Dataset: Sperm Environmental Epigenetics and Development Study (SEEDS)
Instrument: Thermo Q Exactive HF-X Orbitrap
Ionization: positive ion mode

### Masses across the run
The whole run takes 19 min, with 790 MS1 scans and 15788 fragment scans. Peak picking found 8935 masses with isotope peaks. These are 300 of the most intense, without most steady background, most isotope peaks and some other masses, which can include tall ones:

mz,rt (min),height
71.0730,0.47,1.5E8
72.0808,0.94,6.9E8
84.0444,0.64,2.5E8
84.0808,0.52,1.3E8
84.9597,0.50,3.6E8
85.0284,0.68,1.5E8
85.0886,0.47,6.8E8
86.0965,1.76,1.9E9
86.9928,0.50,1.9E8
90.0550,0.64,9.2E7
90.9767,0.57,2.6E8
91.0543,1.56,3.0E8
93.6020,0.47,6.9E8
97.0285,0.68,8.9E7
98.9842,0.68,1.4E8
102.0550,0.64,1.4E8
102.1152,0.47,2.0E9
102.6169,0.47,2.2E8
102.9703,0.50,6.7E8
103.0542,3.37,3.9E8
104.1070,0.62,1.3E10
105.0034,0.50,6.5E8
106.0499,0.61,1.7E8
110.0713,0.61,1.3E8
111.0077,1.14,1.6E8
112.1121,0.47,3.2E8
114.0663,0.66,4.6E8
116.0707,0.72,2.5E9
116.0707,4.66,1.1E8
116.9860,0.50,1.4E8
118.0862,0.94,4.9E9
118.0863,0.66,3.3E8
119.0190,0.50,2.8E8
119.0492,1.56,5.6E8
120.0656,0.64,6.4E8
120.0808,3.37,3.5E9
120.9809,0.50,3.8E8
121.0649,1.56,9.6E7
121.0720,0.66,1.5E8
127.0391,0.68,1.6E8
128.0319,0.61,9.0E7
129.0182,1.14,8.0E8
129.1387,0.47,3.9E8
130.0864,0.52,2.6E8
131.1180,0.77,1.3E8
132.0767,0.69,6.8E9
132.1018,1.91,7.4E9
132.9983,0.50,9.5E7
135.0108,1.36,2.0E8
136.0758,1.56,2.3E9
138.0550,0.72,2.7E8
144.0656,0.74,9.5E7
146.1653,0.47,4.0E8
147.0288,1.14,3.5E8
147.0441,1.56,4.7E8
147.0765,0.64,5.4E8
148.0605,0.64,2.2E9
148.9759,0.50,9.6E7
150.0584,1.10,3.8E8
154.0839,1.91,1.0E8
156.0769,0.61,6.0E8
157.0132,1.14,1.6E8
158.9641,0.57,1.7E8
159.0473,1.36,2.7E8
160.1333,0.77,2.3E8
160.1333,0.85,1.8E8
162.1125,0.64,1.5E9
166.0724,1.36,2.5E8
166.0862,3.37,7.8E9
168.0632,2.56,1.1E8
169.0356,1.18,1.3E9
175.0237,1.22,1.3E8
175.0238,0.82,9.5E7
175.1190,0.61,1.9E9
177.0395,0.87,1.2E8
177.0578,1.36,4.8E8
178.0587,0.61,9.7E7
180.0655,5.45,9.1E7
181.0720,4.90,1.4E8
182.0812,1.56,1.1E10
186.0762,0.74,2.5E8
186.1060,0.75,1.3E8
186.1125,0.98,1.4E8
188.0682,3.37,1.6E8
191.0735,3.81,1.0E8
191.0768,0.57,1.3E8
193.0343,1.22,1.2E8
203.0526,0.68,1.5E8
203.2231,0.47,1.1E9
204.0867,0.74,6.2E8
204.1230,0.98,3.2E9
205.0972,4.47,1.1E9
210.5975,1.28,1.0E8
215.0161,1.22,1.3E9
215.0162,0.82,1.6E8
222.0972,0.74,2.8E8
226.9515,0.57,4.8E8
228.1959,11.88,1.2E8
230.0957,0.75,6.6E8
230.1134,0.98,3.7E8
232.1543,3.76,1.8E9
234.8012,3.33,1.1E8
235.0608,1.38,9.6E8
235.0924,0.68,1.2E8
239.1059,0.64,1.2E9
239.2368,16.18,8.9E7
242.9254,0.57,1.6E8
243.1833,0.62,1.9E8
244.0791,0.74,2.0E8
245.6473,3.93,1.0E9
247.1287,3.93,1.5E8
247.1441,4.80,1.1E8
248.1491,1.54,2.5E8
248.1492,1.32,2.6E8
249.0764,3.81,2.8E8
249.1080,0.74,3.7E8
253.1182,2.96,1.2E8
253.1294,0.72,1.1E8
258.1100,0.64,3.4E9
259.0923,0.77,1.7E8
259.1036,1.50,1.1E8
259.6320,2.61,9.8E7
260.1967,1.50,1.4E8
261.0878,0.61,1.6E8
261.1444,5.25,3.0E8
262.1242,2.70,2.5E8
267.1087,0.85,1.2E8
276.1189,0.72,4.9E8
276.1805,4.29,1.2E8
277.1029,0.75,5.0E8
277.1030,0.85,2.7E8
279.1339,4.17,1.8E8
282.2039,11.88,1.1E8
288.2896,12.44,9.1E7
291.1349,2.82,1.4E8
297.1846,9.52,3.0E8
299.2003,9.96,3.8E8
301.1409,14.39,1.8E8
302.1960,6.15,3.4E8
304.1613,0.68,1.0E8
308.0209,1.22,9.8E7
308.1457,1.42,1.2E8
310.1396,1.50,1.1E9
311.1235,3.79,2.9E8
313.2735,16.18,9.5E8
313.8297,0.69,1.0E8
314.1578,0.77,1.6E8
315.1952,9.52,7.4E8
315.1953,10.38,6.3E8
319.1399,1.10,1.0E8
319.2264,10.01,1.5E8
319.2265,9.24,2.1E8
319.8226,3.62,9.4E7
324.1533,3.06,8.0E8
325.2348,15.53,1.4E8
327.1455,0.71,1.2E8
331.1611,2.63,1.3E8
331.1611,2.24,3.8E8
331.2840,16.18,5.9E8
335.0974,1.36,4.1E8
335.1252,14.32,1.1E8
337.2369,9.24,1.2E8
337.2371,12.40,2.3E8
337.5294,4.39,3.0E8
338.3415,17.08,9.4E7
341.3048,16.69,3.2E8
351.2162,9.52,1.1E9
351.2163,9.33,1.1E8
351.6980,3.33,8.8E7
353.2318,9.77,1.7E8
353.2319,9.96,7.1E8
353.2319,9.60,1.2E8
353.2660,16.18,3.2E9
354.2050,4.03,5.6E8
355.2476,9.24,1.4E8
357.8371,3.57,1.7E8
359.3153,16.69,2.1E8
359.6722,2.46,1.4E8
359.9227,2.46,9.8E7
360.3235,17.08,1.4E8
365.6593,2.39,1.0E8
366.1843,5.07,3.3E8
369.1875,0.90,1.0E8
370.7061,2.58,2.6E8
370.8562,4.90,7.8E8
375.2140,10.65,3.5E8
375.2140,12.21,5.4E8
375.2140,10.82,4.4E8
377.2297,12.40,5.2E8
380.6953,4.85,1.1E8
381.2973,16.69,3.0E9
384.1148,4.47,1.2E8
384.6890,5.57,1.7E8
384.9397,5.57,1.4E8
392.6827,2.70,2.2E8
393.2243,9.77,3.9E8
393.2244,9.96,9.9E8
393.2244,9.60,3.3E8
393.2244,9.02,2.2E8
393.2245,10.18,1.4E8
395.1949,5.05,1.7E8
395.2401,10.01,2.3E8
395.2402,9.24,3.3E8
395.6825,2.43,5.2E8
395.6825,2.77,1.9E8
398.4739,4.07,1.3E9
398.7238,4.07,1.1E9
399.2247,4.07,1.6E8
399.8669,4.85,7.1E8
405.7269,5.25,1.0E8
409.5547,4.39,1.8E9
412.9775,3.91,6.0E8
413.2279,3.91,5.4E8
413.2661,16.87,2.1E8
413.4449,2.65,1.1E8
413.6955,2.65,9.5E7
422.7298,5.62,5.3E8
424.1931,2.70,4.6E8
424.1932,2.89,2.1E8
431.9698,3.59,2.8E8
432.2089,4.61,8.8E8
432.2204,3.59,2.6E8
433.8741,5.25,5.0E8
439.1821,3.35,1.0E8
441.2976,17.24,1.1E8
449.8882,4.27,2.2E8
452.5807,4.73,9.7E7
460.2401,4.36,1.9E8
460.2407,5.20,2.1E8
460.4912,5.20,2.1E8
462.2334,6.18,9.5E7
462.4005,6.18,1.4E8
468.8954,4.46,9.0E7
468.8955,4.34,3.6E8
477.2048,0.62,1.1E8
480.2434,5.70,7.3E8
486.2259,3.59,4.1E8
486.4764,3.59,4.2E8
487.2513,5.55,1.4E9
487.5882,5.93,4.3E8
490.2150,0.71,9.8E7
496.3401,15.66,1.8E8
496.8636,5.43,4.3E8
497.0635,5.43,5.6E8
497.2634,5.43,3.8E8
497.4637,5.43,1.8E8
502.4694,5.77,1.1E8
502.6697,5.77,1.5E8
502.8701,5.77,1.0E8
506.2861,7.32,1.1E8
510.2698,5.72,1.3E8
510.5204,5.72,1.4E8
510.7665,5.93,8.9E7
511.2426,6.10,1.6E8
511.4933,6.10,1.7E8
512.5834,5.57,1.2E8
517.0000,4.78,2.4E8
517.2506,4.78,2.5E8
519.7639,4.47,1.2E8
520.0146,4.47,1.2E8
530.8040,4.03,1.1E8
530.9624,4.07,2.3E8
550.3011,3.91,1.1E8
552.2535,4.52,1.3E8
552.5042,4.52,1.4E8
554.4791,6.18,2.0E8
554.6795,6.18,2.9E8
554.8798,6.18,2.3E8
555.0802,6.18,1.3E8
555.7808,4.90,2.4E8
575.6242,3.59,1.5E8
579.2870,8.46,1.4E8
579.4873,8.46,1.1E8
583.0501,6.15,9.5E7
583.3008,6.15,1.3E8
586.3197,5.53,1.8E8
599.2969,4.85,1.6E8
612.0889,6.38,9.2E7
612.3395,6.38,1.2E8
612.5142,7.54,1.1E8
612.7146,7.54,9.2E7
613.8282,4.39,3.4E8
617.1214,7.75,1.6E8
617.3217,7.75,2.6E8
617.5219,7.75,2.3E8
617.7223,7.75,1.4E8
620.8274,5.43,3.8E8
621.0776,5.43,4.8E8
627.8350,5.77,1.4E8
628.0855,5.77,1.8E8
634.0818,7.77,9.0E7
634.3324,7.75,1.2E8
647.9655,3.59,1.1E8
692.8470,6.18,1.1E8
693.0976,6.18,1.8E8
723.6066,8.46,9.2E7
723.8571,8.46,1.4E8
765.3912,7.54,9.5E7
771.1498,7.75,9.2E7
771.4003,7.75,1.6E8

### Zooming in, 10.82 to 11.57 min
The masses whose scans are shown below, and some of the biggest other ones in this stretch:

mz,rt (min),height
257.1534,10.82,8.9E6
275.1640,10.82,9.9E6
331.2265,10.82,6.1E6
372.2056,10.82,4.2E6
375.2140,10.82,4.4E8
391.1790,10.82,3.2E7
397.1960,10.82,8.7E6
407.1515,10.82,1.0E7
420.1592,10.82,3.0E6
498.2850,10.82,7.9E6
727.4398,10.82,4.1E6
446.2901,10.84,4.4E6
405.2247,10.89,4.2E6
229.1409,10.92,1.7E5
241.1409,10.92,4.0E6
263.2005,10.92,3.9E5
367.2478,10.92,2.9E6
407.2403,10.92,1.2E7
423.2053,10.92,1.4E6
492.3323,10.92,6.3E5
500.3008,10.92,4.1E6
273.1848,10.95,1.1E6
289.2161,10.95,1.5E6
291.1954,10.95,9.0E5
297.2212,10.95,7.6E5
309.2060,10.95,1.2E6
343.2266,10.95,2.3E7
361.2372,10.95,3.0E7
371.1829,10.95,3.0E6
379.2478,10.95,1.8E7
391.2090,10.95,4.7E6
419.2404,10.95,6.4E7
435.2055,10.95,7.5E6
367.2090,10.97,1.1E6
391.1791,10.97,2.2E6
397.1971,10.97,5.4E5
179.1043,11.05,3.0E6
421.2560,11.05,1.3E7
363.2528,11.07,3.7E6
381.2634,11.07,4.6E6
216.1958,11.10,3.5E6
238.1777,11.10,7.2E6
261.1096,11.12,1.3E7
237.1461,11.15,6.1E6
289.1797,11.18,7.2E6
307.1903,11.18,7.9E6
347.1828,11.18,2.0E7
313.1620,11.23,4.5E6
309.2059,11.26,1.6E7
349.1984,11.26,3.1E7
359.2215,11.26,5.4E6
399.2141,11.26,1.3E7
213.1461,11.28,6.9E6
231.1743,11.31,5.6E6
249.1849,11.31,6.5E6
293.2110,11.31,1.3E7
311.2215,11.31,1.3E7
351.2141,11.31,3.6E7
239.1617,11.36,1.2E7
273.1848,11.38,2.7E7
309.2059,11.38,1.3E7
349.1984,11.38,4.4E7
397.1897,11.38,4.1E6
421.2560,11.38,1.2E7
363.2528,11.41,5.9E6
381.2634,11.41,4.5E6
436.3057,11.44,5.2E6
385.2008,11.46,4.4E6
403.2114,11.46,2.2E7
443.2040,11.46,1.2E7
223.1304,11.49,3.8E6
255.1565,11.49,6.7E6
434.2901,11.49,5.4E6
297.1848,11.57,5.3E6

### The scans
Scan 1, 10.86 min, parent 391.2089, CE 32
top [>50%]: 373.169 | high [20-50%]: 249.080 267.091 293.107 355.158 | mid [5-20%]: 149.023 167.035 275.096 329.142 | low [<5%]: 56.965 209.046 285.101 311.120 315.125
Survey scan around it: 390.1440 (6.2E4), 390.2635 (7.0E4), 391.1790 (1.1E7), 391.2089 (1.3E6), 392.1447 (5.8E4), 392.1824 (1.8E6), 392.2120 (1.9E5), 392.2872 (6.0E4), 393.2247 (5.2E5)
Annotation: Ion formula probably C20H32NaO6+. This scan alone may not settle the call. The spectrum may be mixed.

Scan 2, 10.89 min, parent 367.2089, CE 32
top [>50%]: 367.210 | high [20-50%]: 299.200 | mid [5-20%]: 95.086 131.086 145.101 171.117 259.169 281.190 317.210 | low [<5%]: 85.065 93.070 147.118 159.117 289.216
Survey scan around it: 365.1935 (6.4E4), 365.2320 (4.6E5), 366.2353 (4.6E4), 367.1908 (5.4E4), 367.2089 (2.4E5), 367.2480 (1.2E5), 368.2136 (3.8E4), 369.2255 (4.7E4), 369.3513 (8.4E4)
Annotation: Ion formula probably C18H32NaO6+.

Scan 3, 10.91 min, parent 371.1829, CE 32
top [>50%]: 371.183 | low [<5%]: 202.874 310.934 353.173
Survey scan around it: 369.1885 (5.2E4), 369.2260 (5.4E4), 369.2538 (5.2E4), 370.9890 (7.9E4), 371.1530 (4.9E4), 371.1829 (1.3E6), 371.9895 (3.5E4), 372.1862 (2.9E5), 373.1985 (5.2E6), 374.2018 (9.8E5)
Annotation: Ion formula probably C20H28NaO5+.
Peak assignments: 353.173 C20H26NaO4+; 371.183 C20H28NaO5+ precursor

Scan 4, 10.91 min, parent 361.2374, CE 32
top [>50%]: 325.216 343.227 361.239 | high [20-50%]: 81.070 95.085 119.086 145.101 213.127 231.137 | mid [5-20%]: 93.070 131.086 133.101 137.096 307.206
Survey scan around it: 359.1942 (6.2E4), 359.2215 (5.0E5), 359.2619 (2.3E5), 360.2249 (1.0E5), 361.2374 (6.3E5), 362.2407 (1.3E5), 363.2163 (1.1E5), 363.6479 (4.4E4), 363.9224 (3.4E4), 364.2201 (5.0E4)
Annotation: The ion is C22H33O4+.
Peak assignments: 81.070 C6H9+; 93.070 C7H9+; 95.085 C7H11+; 119.086 C9H11+; 131.086 C10H11+; 133.101 C10H13+; 137.096 C9H13O+; 145.101 C11H13+; 213.127 C15H17O+; 231.137 C15H19O2+; 307.206 C22H27O+; 325.216 C22H29O2+; 343.227 C22H31O3+; 361.239 C22H33O4+ precursor

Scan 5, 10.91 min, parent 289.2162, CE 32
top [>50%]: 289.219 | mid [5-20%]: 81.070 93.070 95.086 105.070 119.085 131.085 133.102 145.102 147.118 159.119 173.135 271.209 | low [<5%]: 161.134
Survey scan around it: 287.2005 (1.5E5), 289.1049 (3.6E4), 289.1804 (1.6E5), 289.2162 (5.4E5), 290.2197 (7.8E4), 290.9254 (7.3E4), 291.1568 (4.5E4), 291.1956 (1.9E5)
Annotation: By mass alone: 145.102 C11H13+, 133.102 C10H13+, 131.085 C10H11+, 119.085 C9H11+, 105.070 C8H9+, 95.086 C7H11+, 93.070 C7H9+, 81.070 C6H9+. No confident formula. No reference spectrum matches.

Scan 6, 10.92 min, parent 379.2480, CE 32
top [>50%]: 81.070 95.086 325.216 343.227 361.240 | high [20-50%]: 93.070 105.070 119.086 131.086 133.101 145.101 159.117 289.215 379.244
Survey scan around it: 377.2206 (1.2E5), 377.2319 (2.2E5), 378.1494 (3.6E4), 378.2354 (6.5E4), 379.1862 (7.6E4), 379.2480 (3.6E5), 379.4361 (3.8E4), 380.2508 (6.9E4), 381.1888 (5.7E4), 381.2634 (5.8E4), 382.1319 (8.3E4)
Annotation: The ion is C22H35O5+.
Peak assignments: 81.070 C6H9+; 93.070 C7H9+; 95.086 C7H11+; 105.070 C8H9+; 119.086 C9H11+; 131.086 C10H11+; 133.101 C10H13+; 145.101 C11H13+; 159.117 C12H15+; 289.215 C19H29O2+; 325.216 C22H29O2+; 343.227 C22H31O3+; 379.244 C22H35O5+ precursor

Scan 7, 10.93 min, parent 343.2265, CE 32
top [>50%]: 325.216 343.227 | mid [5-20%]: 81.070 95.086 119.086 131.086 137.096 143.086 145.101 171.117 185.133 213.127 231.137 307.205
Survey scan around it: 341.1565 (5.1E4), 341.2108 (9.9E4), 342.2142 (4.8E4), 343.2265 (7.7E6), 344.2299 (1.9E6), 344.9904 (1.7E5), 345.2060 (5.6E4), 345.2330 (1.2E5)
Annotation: Comes out with scan 4, whose fragments include this mass, so it may be a piece broken off in the ion source. From this scan alone: The ion is C22H31O3+.
Peak assignments: 81.070 C6H9+; 95.086 C7H11+; 119.086 C9H11+; 131.086 C10H11+; 137.096 C9H13O+; 143.086 C11H11+; 145.101 C11H13+; 171.117 C13H15+; 185.133 C14H17+; 213.127 C15H17O+; 231.137 C15H19O2+; 307.205 C22H27O+; 325.216 C22H29O2+; 343.227 C22H31O3+ precursor

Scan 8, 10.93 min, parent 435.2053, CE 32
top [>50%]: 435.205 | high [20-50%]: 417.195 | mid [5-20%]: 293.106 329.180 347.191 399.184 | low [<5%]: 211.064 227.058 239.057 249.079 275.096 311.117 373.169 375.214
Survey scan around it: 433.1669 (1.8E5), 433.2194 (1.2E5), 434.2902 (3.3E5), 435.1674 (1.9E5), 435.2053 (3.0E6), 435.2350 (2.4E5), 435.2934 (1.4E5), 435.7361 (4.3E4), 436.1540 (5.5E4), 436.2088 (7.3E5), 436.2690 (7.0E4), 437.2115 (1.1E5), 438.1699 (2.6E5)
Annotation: Neutral losses: H2O to 417.195, 2 H2O to 399.184. Tentative formulas, best first: C21H31N4O4S+ 0.08. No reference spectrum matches.

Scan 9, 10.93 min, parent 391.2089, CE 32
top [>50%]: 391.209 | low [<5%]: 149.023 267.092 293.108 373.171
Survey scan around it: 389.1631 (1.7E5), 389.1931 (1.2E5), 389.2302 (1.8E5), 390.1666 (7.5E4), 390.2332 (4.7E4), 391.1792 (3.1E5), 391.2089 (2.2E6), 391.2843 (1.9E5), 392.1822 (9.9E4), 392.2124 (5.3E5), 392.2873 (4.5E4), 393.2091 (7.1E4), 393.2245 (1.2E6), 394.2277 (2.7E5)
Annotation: Ion formula probably C20H32NaO6+.

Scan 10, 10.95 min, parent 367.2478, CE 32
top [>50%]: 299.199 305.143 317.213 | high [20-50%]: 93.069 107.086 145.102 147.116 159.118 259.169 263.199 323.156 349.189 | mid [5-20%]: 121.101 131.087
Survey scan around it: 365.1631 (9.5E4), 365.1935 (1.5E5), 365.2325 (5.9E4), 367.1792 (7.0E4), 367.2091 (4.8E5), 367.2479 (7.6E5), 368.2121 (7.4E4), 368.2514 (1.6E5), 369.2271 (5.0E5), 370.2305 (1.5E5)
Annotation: The ion is C21H35O5+. Another ion of the same compound would help confirm this.

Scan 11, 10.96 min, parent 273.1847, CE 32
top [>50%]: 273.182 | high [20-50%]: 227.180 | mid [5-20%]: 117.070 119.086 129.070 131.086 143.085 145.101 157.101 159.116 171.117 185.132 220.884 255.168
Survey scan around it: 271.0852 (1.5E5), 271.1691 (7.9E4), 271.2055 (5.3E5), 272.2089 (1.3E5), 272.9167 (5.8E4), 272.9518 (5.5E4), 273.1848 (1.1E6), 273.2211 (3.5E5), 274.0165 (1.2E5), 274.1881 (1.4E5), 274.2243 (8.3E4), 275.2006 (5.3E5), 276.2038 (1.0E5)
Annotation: Neutral losses: CH2O2 to 227.180. Tentative formulas, best first: C18H25O2+ 0.74. Under C18H25O2+: fragments: 227.180 C17H23+, 185.132 C14H17+, 171.117 C13H15+, 159.116 C12H15+, 157.101 C12H13+, 145.101 C11H13+, 143.085 C11H11+, 131.086 C10H11+, 129.070 C10H9+, 119.086 C9H11+, 117.070 C9H9+. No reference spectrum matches.

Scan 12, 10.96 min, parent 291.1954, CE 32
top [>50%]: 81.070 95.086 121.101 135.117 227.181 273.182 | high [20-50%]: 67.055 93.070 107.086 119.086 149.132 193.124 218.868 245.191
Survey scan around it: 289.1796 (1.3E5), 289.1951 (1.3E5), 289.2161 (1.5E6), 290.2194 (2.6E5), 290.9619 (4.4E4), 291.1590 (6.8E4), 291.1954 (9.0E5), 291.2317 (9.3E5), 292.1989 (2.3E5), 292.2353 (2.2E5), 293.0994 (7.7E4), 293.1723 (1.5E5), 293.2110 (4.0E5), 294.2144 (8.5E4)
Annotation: The ion is C18H27O3+. The spectrum may be mixed.
Peak assignments: 67.055 C5H7+; 81.070 C6H9+; 93.070 C7H9+; 95.086 C7H11+; 107.086 C8H11+; 119.086 C9H11+; 121.101 C9H13+; 135.117 C10H15+; 149.132 C11H17+; 245.191 C17H25O+

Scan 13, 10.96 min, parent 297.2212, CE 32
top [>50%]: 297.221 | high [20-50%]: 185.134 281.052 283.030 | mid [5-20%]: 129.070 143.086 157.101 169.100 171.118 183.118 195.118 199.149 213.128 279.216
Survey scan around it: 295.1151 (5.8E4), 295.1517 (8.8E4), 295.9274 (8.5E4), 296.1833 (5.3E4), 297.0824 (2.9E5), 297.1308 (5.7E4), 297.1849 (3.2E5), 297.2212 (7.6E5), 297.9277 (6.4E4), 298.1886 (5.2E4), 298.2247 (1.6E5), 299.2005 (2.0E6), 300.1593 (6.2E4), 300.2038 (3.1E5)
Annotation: Ion formula probably C21H29O+.
Peak assignments: 129.070 C10H9+; 143.086 C11H11+; 157.101 C12H13+; 183.118 C14H15+; 185.134 C14H17+; 199.149 C15H19+; 213.128 C15H17O+; 297.221 C21H29O+ precursor

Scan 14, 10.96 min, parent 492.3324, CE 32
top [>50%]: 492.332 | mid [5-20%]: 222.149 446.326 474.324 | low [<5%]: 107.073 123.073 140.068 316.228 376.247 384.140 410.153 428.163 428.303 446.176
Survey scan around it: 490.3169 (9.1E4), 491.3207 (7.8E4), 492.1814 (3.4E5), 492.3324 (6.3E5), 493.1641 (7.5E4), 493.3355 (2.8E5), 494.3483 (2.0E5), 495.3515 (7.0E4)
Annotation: The ion is C28H46NO6+. This scan alone may not settle the call.

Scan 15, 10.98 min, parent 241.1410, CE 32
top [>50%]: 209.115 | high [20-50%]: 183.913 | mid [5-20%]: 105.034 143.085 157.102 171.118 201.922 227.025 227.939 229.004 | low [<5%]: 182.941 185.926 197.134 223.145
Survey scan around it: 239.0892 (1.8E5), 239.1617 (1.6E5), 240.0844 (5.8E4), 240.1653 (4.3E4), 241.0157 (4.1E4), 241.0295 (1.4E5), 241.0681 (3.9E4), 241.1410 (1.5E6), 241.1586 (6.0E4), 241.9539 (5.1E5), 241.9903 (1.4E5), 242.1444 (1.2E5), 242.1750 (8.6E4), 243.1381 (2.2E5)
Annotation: Neutral losses: CH4O to 209.115. No confident formula. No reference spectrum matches.

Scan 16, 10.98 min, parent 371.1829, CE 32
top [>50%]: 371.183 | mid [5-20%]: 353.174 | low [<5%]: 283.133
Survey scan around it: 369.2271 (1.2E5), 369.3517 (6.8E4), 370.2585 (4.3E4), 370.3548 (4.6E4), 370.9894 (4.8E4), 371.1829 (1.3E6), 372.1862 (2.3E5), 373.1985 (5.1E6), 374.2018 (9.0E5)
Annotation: Ion formula probably C20H28NaO5+.

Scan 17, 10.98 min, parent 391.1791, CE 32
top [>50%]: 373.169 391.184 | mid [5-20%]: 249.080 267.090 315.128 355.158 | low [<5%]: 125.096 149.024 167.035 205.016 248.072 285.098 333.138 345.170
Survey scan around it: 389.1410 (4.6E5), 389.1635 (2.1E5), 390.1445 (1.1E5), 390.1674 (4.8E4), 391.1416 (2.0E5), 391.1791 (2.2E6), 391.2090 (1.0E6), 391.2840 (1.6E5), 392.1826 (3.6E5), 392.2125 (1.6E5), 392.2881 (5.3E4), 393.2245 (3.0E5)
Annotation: Neutral losses: H2O to 373.169, 2 H2O to 355.158. No confident formula. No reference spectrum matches.

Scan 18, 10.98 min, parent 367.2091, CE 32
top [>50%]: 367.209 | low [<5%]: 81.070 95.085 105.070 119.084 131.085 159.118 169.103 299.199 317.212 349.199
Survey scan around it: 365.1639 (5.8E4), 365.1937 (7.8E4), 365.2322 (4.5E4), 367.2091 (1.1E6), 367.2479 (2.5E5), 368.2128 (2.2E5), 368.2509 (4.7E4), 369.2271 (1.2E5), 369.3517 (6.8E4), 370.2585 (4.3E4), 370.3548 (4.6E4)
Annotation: Ion formula probably C18H32NaO6+.

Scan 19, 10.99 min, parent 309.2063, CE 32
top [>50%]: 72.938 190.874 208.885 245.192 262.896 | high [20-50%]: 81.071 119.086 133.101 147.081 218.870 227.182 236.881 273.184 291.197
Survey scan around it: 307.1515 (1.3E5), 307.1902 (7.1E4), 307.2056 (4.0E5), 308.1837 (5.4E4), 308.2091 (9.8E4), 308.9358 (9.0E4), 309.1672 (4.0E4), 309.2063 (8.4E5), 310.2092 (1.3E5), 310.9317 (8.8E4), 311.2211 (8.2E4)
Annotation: Neutral losses: H2O to 291.197, 2 H2O to 273.184. By mass alone: 133.101 C10H13+. No confident formula. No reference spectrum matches.

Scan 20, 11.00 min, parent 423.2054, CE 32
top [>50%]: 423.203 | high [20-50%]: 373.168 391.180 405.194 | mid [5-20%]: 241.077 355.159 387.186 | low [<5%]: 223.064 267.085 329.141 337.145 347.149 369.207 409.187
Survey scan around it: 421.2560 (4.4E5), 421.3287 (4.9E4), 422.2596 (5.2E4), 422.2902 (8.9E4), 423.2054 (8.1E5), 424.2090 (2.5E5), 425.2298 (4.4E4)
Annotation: Neutral losses: H2O to 405.194, CH4O to 391.180. No confident formula. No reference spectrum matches.

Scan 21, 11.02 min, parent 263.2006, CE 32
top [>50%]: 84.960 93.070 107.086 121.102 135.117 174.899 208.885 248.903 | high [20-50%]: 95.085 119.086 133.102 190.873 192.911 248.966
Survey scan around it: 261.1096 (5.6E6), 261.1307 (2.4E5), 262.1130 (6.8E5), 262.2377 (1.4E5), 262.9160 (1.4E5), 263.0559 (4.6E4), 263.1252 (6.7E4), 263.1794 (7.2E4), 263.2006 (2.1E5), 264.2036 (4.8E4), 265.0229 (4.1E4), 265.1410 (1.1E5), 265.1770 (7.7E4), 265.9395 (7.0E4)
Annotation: By mass alone: 135.117 C10H15+, 133.102 C10H13+, 121.102 C9H13+, 119.086 C9H11+, 107.086 C8H11+, 95.085 C7H11+, 93.070 C7H9+. No confident formula. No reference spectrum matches. The spectrum may be mixed.

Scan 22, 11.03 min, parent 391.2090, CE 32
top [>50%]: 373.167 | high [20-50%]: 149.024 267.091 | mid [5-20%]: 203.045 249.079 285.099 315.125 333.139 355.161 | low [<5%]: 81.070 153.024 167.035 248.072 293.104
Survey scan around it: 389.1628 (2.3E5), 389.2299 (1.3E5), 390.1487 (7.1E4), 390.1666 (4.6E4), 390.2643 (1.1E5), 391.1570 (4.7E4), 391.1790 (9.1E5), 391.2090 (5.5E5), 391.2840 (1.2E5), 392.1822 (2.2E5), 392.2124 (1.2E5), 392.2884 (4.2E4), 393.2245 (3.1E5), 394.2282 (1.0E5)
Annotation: Ion formula probably C20H32NaO6+. This scan alone may not settle the call. The spectrum may be mixed.

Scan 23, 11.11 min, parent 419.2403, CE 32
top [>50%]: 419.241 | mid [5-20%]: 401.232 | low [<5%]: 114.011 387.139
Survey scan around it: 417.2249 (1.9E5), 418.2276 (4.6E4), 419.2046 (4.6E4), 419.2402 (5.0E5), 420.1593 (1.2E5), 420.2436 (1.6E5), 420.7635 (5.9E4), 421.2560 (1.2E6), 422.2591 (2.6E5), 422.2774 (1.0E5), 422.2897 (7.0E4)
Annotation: Ion formula probably C22H36NaO6+.

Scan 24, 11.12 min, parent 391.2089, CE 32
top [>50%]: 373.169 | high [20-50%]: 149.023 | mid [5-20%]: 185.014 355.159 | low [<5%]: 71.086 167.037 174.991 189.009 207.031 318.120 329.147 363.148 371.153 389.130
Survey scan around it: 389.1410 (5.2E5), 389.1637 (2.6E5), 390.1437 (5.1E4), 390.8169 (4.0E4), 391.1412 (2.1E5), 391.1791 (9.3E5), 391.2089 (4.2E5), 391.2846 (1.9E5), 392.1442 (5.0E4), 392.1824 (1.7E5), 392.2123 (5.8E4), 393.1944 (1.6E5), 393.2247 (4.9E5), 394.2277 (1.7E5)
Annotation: Ion formula probably C20H32NaO6+. This scan alone may not settle the call. The spectrum may be mixed.

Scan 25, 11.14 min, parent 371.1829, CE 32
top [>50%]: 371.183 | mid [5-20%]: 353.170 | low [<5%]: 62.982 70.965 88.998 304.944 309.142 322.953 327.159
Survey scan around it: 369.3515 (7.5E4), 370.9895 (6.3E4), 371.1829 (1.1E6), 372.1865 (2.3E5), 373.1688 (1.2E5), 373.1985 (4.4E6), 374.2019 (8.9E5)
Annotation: The ion is C20H28NaO5+. This scan alone may not settle the call.

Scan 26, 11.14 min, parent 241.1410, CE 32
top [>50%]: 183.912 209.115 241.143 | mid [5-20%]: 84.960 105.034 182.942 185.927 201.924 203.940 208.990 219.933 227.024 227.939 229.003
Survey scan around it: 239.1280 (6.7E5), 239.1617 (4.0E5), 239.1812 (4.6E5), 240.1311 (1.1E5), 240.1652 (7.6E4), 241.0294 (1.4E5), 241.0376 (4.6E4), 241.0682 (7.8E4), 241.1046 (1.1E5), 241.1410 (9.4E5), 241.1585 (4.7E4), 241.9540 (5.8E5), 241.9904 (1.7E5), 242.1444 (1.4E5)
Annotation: Ion formula probably C11H22NaO4+. This scan alone may not settle the call.

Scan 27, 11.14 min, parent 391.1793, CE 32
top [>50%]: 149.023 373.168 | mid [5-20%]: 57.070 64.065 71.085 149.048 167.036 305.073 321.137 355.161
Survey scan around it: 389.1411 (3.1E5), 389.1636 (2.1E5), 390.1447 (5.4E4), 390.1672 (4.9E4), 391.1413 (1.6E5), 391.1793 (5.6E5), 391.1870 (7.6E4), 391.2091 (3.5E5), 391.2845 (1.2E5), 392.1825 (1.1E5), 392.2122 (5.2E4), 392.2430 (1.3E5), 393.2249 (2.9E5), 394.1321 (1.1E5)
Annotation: By mass alone: 71.085 C5H11+, 57.070 C4H9+. No confident formula. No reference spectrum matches. The spectrum may be mixed.

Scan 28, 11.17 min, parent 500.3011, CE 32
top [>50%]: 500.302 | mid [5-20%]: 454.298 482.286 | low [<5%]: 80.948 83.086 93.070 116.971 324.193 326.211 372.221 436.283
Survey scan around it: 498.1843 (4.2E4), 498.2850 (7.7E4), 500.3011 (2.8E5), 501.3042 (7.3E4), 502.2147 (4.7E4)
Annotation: Ion C29H42NO6+, likely [M+H]+ of C29H41NO6; structure open.

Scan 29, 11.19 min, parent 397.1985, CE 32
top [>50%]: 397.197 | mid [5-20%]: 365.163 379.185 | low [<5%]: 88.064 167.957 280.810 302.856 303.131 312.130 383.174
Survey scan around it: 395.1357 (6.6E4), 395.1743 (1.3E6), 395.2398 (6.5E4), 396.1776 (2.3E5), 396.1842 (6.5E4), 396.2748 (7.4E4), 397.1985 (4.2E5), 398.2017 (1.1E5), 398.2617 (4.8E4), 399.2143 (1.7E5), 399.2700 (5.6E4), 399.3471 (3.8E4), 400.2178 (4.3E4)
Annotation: The ion is C22H30NaO5+. This scan alone may not settle the call.

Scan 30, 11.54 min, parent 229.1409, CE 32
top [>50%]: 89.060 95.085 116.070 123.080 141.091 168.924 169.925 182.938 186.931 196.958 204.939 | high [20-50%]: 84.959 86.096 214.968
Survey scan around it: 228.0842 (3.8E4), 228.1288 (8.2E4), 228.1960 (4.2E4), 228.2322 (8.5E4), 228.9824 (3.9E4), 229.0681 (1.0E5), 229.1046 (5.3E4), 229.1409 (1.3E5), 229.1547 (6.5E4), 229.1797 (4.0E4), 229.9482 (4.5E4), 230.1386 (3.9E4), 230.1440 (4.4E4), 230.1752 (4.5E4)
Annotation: By mass alone: 89.060 C4H9O2+, 86.096 C5H12N+. No confident formula. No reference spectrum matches. The spectrum may be mixed.

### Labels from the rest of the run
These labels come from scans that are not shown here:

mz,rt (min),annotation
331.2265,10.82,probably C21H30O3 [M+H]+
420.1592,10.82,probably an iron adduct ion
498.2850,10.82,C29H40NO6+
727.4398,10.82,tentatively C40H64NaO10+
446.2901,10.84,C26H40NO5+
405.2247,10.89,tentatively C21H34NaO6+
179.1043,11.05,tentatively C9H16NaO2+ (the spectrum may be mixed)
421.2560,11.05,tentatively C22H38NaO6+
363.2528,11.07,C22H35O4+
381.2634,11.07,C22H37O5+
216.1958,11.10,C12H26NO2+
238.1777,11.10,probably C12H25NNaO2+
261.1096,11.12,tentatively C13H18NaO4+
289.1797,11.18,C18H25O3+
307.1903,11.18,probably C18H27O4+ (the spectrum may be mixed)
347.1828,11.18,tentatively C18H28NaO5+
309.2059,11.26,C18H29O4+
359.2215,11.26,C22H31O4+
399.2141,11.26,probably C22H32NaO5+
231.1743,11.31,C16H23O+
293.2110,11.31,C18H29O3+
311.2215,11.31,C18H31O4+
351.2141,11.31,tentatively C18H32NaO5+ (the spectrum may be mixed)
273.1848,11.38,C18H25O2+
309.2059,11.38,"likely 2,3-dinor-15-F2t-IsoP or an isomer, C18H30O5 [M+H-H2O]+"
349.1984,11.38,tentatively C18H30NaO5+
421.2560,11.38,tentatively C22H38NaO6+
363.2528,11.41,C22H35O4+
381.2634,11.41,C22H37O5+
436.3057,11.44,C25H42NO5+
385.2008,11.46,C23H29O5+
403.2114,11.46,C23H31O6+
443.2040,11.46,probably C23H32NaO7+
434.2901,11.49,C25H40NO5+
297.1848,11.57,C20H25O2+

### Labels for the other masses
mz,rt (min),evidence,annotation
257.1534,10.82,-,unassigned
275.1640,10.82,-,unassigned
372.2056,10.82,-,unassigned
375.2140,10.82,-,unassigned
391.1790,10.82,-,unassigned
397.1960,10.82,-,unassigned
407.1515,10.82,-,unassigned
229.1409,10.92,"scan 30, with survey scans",probably an isotope peak of 227.1431
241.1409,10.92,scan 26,tentatively C11H22NaO4+
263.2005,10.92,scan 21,unassigned
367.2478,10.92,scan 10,probably C21H35O5+
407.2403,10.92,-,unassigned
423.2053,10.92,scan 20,unassigned
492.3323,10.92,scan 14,probably C28H46NO6+
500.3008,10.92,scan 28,probably C29H41NO6 [M+H]+
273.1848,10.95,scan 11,unassigned
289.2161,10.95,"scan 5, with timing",probably an in-source fragment of the molecule that gives 379.2478 (C22H34O5)
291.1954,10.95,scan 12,C18H27O3+ (the spectrum may be mixed)
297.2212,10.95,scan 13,tentatively C21H29O+
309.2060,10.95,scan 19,unassigned
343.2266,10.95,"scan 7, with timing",probably [M+H-2H2O]+ of the molecule that gives 379.2478 (C22H34O5)
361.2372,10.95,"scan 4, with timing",probably [M+H-H2O]+ of the molecule that gives 379.2478 (C22H34O5)
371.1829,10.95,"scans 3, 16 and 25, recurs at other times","tentatively C20H28NaO5+ (perhaps background, or a peak's tail)"
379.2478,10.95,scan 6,"C22H35O5+, which with 361.2372, 343.2266 and 289.2161 fits [M+H]+ of C22H34O5"
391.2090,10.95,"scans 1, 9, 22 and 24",tentatively C20H32NaO6+ (the spectrum may be mixed)
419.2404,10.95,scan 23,tentatively C22H36NaO6+
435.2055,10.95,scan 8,unassigned
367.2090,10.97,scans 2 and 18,tentatively C18H32NaO6+
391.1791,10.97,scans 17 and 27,unassigned
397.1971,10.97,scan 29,probably C22H30NaO5+
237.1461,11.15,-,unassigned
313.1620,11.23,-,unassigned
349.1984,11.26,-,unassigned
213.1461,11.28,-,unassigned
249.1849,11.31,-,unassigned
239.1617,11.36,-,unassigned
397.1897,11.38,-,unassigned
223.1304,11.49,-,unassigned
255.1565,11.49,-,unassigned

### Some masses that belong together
- At 10.95 min, 4 masses probably come from one molecule, C22H34O5: 379.2478 [M+H]+, 361.2372 [M+H-H2O]+, 343.2266 [M+H-2H2O]+ and 289.2161 fragment.